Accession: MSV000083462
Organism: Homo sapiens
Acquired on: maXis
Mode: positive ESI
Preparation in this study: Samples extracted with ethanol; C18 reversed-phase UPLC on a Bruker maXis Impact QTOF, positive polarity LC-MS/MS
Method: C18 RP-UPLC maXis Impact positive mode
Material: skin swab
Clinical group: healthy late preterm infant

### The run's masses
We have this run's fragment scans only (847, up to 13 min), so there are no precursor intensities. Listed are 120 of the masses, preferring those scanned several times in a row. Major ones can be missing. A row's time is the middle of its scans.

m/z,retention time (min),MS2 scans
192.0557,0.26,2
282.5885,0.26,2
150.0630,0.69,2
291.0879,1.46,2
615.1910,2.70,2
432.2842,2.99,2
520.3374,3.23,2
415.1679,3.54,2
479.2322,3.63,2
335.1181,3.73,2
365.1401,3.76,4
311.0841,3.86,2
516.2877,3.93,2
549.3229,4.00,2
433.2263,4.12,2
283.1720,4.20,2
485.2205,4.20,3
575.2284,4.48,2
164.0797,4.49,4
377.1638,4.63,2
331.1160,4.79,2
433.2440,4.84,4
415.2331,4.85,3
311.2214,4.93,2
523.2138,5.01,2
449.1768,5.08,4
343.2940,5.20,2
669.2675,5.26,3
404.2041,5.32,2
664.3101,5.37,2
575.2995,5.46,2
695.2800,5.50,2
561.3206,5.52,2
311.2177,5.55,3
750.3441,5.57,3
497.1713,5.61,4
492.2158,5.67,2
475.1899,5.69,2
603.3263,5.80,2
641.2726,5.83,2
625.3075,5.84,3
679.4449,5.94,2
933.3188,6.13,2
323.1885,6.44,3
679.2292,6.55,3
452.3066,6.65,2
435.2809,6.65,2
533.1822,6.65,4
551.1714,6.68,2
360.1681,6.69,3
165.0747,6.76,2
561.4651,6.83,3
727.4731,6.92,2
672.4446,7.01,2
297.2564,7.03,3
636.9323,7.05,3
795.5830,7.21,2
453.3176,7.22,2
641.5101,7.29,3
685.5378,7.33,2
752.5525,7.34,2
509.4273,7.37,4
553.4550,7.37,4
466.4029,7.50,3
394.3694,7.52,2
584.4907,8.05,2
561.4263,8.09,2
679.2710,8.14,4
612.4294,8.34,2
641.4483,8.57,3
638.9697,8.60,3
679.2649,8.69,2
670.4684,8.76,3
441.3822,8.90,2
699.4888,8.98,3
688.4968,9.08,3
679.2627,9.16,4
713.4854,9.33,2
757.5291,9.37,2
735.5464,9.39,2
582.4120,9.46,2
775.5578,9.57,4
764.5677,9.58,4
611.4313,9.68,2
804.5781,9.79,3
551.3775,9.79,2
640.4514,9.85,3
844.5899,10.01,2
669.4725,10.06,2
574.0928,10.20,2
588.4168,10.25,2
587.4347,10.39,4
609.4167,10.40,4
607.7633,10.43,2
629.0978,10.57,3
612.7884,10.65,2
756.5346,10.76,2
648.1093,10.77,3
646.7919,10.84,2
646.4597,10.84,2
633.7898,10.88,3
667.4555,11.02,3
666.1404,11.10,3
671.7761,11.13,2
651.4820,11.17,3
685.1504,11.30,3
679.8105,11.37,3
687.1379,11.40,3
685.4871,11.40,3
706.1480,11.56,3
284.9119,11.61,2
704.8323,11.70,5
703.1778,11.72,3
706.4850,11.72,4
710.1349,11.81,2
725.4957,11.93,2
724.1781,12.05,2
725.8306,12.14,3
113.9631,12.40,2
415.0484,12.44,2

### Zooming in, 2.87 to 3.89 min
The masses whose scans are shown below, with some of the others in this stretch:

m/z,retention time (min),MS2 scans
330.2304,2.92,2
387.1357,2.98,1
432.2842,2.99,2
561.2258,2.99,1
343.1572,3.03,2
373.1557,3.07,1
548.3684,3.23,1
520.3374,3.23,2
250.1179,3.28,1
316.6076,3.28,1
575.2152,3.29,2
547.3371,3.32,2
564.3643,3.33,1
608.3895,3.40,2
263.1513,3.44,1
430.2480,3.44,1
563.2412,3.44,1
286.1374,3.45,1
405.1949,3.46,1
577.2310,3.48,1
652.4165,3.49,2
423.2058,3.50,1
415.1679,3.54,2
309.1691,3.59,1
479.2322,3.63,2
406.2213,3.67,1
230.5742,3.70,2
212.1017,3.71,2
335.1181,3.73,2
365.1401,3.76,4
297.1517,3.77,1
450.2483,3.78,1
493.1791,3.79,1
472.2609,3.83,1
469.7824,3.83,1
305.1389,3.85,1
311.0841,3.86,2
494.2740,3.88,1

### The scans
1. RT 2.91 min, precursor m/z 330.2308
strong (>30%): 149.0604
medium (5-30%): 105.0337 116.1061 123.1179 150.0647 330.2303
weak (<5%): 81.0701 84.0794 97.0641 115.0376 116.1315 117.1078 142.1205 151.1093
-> Formula candidates: C16H33N3O2P+, score 0.13. Small ions: 123.1179 C9H15+.

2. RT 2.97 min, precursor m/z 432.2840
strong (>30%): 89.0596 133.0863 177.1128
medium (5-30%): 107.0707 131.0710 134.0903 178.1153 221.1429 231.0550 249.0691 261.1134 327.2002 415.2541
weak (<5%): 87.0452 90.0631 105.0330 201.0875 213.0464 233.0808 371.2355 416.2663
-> Likely Nonaethylene glycol, OCCOCCOCCOCCOCCOCCOCCOCCOCCO (C18H38O10, [M+NH4]+). Likely class: Organooxygen compounds.
Peak formulas, by exact mass:
m/z 87.0452 C4H7O2+
m/z 89.0596 C4H9O2+ (piece *CCOCCO)
m/z 105.0330 C7H5O+
m/z 107.0707 C4H11O3+ (piece *OCCOCCO)
m/z 131.0710 C6H11O3+
m/z 133.0863 C6H13O3+ (piece *CCOCCOCCO)
m/z 177.1128 C8H17O4+ (piece *CCOCCOCCOCCO)
m/z 327.2002 C14H31O8+ (piece *OCCOCCOCCOCCOCCOCCOCCO)
m/z 415.2541 C18H39O10+ (loss of NH3)
Possible structures for C18H38O10 [M+NH4]+ (probability):
85% Nonaethylene glycol, OCCOCCOCCOCCOCCOCCOCCOCCOCCO
15% none of these

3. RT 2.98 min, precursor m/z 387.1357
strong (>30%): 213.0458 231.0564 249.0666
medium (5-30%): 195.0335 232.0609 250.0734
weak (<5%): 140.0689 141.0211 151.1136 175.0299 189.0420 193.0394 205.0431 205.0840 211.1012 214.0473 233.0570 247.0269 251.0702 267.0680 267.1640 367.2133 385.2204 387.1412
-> Likely metal adduct ion.

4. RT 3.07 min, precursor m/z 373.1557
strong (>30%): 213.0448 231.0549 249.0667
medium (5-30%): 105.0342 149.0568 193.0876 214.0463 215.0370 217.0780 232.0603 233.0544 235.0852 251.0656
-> Likely metal adduct ion.

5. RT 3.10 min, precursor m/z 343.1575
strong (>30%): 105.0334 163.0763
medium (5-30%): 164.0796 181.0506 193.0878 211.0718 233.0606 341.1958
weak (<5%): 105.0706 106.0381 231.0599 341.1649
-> Tentatively Di(propylene glycol) dibenzoate, CC(COCC(C)OC(=O)c1ccccc1)OC(=O)c1ccccc1 (C20H22O5, [M+H]+).
Peak formulas, by exact mass:
m/z 105.0334 C7H5O+
m/z 105.0706 C8H9+
m/z 163.0763 C10H11O2+ (loss of C10H12O3)
m/z 181.0506 C9H9O4+ (loss of C11H14O)
m/z 193.0878 C11H13O3+ (loss of C9H10O2)
Possible structures for C20H22O5 [M+H]+ (probability):
59% Di(propylene glycol) dibenzoate, CC(COCC(C)OC(=O)c1ccccc1)OC(=O)c1ccccc1
11% 2-(2-benzoyloxypropoxy)propyl benzoate, CC(COC(=O)c1ccccc1)OCC(C)OC(=O)c1ccccc1
10% 3-(3-benzoyloxypropoxy)propyl benzoate, O=C(OCCCOCCCOC(=O)c1ccccc1)c1ccccc1
9% 2-(1-benzoyloxypropan-2-yloxy)propyl benzoate, CC(COC(=O)c1ccccc1)OC(C)COC(=O)c1ccccc1
11% none of these

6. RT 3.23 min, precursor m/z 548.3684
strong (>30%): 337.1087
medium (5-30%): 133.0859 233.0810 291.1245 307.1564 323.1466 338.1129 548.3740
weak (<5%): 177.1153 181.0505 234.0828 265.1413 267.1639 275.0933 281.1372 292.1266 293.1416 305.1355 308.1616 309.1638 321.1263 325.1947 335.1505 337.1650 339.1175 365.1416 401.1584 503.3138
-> Composition C24H54NO12+; not identified further. This scan alone may not settle the call. Some main peaks are unassigned, so the spectrum may be mixed.

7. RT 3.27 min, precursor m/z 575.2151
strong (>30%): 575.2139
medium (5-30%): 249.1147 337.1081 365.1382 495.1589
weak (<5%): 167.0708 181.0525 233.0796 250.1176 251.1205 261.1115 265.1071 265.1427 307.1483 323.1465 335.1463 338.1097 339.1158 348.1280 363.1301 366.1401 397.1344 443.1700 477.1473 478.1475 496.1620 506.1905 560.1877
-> Likely Lyoniside, COc1cc(C2c3c(cc(OC)c(O)c3OC)CC(CO)C2COC2OCC(O)C(O)C2O)cc(OC)c1O or a close isomer (C27H36O12, [M+Na]+).
Peak formulas, by exact mass:
m/z 167.0708 C9H11O3+
m/z 249.1147 C14H17O4+
m/z 575.2139 C27H36NaO12+ precursor
Possible structures for C27H36O12 [M+Na]+ (probability):
42% Lyoniside, COc1cc(C2c3c(cc(OC)c(O)c3OC)CC(CO)C2COC2OCC(O)C(O)C2O)cc(OC)c1O
58% none of these

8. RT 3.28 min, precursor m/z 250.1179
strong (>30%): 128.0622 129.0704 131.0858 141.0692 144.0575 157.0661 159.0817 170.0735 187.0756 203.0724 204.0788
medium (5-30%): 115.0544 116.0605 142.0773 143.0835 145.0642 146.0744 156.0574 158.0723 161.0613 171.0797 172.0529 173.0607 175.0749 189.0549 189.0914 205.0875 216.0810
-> Ion formula probably C14H17O4+. The selected precursor is its M+1 isotope peak.

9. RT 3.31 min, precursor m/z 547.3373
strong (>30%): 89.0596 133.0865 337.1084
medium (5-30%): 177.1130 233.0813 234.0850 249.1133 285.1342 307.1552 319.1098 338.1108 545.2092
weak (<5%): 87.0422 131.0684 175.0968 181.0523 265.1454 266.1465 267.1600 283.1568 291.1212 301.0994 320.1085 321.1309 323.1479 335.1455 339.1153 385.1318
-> Composition C24H51O13+; not identified further. This scan alone may not settle the call. Some main peaks are unassigned, so the spectrum may be mixed.

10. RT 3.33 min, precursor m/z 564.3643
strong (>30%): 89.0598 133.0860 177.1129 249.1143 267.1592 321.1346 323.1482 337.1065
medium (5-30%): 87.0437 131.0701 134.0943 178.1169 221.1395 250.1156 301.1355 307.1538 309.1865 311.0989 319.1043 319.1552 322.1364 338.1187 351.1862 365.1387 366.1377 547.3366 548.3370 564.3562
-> Likely dodecaethylene glycol, OCCOCCOCCOCCOCCOCCOCCOCCOCCOCCOCCOCCO (C24H50O13, [M+NH4]+). Likely class: Organooxygen compounds.
Peak formulas, by exact mass:
m/z 87.0437 C4H7O2+
m/z 89.0598 C4H9O2+ (piece *CCOCCO)
m/z 131.0701 C6H11O3+
m/z 133.0860 C6H13O3+ (piece *CCOCCOCCO)
m/z 177.1129 C8H17O4+ (piece *CCOCCOCCOCCO)
m/z 221.1395 C10H21O5+ (piece *CCOCCOCCOCCOCCO)
m/z 249.1143 C14H17O4+
m/z 267.1592 C15H23O4+
m/z 307.1538 C17H23O5+
m/z 309.1865 C21H25O2+
m/z 547.3366 C24H51O13+ (loss of NH3)
m/z 564.3562 C24H54NO13+ precursor
Possible structures for C24H50O13 [M+NH4]+ (probability):
73% dodecaethylene glycol, OCCOCCOCCOCCOCCOCCOCCOCCOCCOCCOCCOCCO
27% none of these

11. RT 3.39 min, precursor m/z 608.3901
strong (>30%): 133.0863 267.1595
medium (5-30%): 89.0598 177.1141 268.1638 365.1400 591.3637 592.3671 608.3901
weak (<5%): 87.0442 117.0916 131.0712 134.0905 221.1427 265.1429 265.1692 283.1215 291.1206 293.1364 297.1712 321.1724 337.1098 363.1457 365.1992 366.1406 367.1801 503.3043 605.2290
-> Tentatively HO-PEG13-OH, OCCOCCOCCOCCOCCOCCOCCOCCOCCOCCOCCOCCOCCO (C26H54O14, [M+NH4]+).
Peak formulas, by exact mass:
m/z 89.0598 C4H9O2+
m/z 133.0863 C6H13O3+
m/z 177.1141 C8H17O4+
m/z 267.1595 C15H23O4+
m/z 591.3637 C26H55O14+ (loss of NH3)
m/z 608.3901 C26H58NO14+ precursor
Possible structures for C26H54O14 [M+NH4]+ (probability):
68% HO-PEG13-OH, OCCOCCOCCOCCOCCOCCOCCOCCOCCOCCOCCOCCOCCO
32% none of these

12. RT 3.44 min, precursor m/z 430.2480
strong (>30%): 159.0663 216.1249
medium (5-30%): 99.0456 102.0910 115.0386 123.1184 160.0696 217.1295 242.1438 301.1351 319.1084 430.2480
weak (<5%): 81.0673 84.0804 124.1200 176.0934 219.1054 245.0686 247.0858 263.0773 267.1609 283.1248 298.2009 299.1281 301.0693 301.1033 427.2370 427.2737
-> Likely COC(=O)CCC(=O)OCCN1C(C)(C)CC(OC(=O)CCC(=O)OC)CC1(C)C (C21H35NO8, [M+H]+). Likely class: Carboxylic acids and derivatives.
Peak formulas, by exact mass:
m/z 99.0456 C5H7O2+
m/z 102.0910 C5H12NO+
m/z 115.0386 C5H7O3+ (piece *C(=O)CCC(=O)OC)
m/z 123.1184 C9H15+
m/z 159.0663 C7H11O4+ (piece *CCOC(=O)CCC(=O)OC)
m/z 216.1249 C10H18NO4+
m/z 263.0773 C10H15O8+ (loss of C11H21N)
m/z 430.2480 C21H36NO8+ precursor
Possible structures for C21H35NO8 [M+H]+ (probability):
77% COC(=O)CCC(=O)OCCN1C(C)(C)CC(OC(=O)CCC(=O)OC)CC1(C)C
23% none of these

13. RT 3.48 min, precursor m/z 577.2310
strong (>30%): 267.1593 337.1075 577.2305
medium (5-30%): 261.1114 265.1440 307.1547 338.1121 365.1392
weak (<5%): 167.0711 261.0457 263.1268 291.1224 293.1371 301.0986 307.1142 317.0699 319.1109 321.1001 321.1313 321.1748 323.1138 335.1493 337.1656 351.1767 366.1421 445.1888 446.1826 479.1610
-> Ion C27H38NaO12+, likely [M+Na]+ of C27H38O12; structure open. This ion alone may not settle the call.
Peak formulas, by exact mass:
m/z 167.0711 C9H11O3+
m/z 261.0457 C6H13O11+
m/z 577.2305 C27H38NaO12+ precursor

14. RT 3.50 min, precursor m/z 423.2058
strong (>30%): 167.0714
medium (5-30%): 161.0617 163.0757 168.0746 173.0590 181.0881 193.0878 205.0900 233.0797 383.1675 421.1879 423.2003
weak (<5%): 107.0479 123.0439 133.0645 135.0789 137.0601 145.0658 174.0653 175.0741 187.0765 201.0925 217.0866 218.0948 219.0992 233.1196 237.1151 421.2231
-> Tentatively 5,5'-Dimethoxysecoisolariciresinol, COc1cc(CC(CO)C(CO)Cc2cc(OC)c(O)c(OC)c2)cc(OC)c1O (C22H30O8, [M+H]+). This scan alone may not settle the call.
Peak formulas, by exact mass:
m/z 123.0439 C7H7O2+
m/z 161.0617 C10H9O2+
m/z 163.0757 C10H11O2+
m/z 167.0714 C9H11O3+
m/z 173.0590 C11H9O2+
m/z 181.0881 C10H13O3+
m/z 193.0878 C11H13O3+
m/z 217.0866 C13H13O3+
m/z 233.0797 C13H13O4+ (loss of C9H18O4)
m/z 233.1196 C14H17O3+ (loss of C8H14O5)
m/z 237.1151 C13H17O4+ (loss of C9H14O4)
m/z 383.1675 C19H27O8+ (loss of C3H4)
m/z 423.2003 C22H31O8+ precursor
Possible structures for C22H30O8 [M+H]+ (probability):
53% 5,5'-Dimethoxysecoisolariciresinol, COc1cc(CC(CO)C(CO)Cc2cc(OC)c(O)c(OC)c2)cc(OC)c1O
3% COc1cc(CC(O)C(O)CC(O)CCc2cc(OC)c(O)c(OC)c2)ccc1O
44% none of these

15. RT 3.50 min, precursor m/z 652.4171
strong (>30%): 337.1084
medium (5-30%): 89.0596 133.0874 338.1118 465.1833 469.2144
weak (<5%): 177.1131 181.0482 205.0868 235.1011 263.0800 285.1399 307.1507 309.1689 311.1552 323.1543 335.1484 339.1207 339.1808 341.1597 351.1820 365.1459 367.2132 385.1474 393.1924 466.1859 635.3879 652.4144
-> Ion formula probably C28H62NO15+. This scan alone may not settle the call.

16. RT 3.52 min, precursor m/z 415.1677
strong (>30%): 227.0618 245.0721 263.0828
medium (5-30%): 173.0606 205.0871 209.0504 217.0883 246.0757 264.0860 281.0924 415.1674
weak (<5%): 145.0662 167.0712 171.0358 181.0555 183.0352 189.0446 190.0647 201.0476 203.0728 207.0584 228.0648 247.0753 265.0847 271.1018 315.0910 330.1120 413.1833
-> Formula candidates: C22H27N2O4S+, score 0.27.

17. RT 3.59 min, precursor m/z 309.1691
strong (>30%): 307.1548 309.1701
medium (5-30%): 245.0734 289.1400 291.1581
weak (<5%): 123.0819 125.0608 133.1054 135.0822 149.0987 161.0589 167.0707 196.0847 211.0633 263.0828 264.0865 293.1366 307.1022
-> Ion C15H26NaO5+, likely [M+Na]+ of C15H26O5; structure open. Some main peaks are unassigned, so the spectrum may be mixed.

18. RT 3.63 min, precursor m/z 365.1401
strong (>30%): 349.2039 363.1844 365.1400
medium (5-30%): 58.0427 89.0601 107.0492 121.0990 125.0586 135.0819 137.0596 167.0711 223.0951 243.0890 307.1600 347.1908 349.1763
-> Ion formula probably C20H22NaO5+. This scan alone may not settle the call.
Peak formulas, by exact mass:
m/z 107.0492 C7H7O+
m/z 135.0819 C9H11O+
m/z 137.0596 C8H9O2+
m/z 167.0711 C9H11O3+ (loss of C11H11NaO2)
m/z 365.1400 C20H22NaO5+ precursor

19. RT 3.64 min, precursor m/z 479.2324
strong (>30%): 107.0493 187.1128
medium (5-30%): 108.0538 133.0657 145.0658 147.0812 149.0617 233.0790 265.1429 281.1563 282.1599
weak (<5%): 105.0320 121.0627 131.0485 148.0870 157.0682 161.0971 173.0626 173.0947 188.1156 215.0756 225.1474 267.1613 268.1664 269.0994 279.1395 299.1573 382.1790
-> Ion C25H35O9+, likely [M+H]+ of C25H34O9; structure open.
Peak formulas, by exact mass:
m/z 107.0493 C7H7O+
m/z 133.0657 C9H9O+
m/z 145.0658 C10H9O+
m/z 147.0812 C10H11O+
m/z 149.0617 C9H9O2+
m/z 161.0971 C11H13O+
m/z 187.1128 C13H15O+
m/z 233.0790 C13H13O4+
m/z 265.1429 C15H21O4+
m/z 281.1563 C19H21O2+ (loss of C6H14O7)
Possible structures for C25H34O9 [M+H]+ (probability):
23% OCC1OC(OC(CCc2ccc(O)cc2)CC(O)CCc2ccc(O)cc2)C(O)C(O)C1O
77% none of these

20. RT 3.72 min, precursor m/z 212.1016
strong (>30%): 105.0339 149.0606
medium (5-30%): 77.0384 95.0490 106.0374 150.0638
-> Tentatively 2-(2-Hydroxyethoxy)ethyl benzoate, O=C(OCCOCCO)c1ccccc1 (C11H14O4, [M+H]+). The selected precursor is its M+1 isotope peak.

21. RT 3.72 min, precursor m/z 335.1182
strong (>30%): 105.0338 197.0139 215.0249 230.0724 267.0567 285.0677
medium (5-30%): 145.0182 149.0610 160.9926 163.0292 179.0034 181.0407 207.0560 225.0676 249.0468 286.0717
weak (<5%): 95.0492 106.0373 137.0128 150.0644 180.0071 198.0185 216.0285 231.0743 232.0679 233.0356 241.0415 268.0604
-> Formula candidates: C15H19N4O3S+, score 0.48. Precursor loses C5H8 to 267.0567.

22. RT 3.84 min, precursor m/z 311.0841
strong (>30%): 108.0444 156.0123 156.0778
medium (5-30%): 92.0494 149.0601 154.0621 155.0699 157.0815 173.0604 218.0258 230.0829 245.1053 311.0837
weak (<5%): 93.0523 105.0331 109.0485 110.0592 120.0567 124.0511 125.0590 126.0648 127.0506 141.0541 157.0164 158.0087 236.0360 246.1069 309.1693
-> Tentatively Sulfadimethoxine, COc1cc(NS(=O)(=O)c2ccc(N)cc2)nc(OC)n1 (C12H14N4O4S, [M+H]+). This scan alone may not settle the call.
Peak formulas, by exact mass:
m/z 92.0494 C6H6N+
m/z 108.0444 C6H6NO+
m/z 149.0601 C9H9O2+ (loss of C3H6N4O2S)
m/z 154.0621 C6H8N3O2+ (loss of C6H7NO2S)
m/z 155.0699 C8H11O3+ (loss of C4H4N4OS)
m/z 156.0123 C6H6NO2S+ (loss of C6H9N3O2)
m/z 156.0778 C6H10N3O2+ (loss of C6H5NO2S)
m/z 245.1053 C12H13N4O2+ (loss of H2O2S)
m/z 311.0837 C12H15N4O4S+ precursor
Possible structures for C12H14N4O4S [M+H]+ (probability):
63% Sulfadimethoxine, COc1cc(NS(=O)(=O)c2ccc(N)cc2)nc(OC)n1
7% sulphamoprine, COc1cc(OC)nc(NS(=O)(=O)c2ccc(N)cc2)n1
4% Sulfadoxine, COc1ncnc(NS(=O)(=O)c2ccc(N)cc2)c1OC
26% none of these

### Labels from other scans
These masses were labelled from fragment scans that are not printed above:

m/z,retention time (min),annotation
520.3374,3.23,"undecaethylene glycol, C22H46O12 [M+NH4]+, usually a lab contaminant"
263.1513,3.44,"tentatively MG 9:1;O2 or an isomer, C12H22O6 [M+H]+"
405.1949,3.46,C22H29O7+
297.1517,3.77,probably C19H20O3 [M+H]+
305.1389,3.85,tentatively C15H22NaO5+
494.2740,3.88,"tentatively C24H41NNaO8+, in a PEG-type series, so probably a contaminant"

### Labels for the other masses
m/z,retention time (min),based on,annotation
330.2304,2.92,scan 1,unknown
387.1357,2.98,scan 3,probably a metal adduct ion
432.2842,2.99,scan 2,"likely Nonaethylene glycol, C18H38O10 [M+NH4]+, usually a lab contaminant"
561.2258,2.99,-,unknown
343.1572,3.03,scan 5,"tentatively Di(propylene glycol) dibenzoate, C20H22O5 [M+H]+, usually a lab contaminant"
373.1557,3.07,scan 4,probably a metal adduct ion
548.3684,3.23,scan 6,probably C24H54NO12+ (the spectrum may be mixed)
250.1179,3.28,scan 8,perhaps an isotope peak of C14H17O4+
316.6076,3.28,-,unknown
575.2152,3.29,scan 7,"likely Lyoniside or an isomer, C27H36O12 [M+Na]+"
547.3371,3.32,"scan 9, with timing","probably [M+H]+ of the molecule that gives 564.3643 (likely dodecaethylene glycol), usually a lab contaminant"
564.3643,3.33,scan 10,"likely dodecaethylene glycol, C24H50O13 [M+NH4]+, usually a lab contaminant"
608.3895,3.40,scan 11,"tentatively HO-PEG13-OH, C26H54O14 [M+NH4]+, usually a lab contaminant"
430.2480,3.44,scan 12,"likely COC(=O)CCC(=O)OCCN1C(C)(C)CC(OC(=O)CCC(=O)OC)CC1(C)C, C21H35NO8 [M+H]+, usually a lab contaminant"
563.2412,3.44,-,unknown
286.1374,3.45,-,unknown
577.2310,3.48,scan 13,probably C27H38O12 [M+Na]+
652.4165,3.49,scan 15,tentatively C28H62NO15+
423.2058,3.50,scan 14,"tentatively 5,5'-Dimethoxysecoisolariciresinol, C22H30O8 [M+H]+"
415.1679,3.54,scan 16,unknown
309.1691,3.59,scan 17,probably C15H26O5 [M+Na]+ (the spectrum may be mixed)
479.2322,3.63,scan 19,probably C25H34O9 [M+H]+
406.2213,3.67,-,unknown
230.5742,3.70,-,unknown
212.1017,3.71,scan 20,perhaps an isotope peak of C11H15O4+
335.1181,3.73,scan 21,unknown
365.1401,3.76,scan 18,tentatively C20H22NaO5+
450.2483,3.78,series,"likely an ethoxylated polymer, in a series 44.026 Da apart in neutral mass"
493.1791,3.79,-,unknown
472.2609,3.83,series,"likely an ethoxylated polymer, in a series 44.026 Da apart in neutral mass"
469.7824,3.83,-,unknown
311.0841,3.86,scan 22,"tentatively Sulfadimethoxine, C12H14N4O4S [M+H]+, often an added standard"

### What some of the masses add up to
- At 3.33 min, 2 masses probably come from one molecule, likely dodecaethylene glycol (C24H50O13), usually a lab contaminant: 564.3643 [M+NH4]+ and 547.3371 [M+H]+.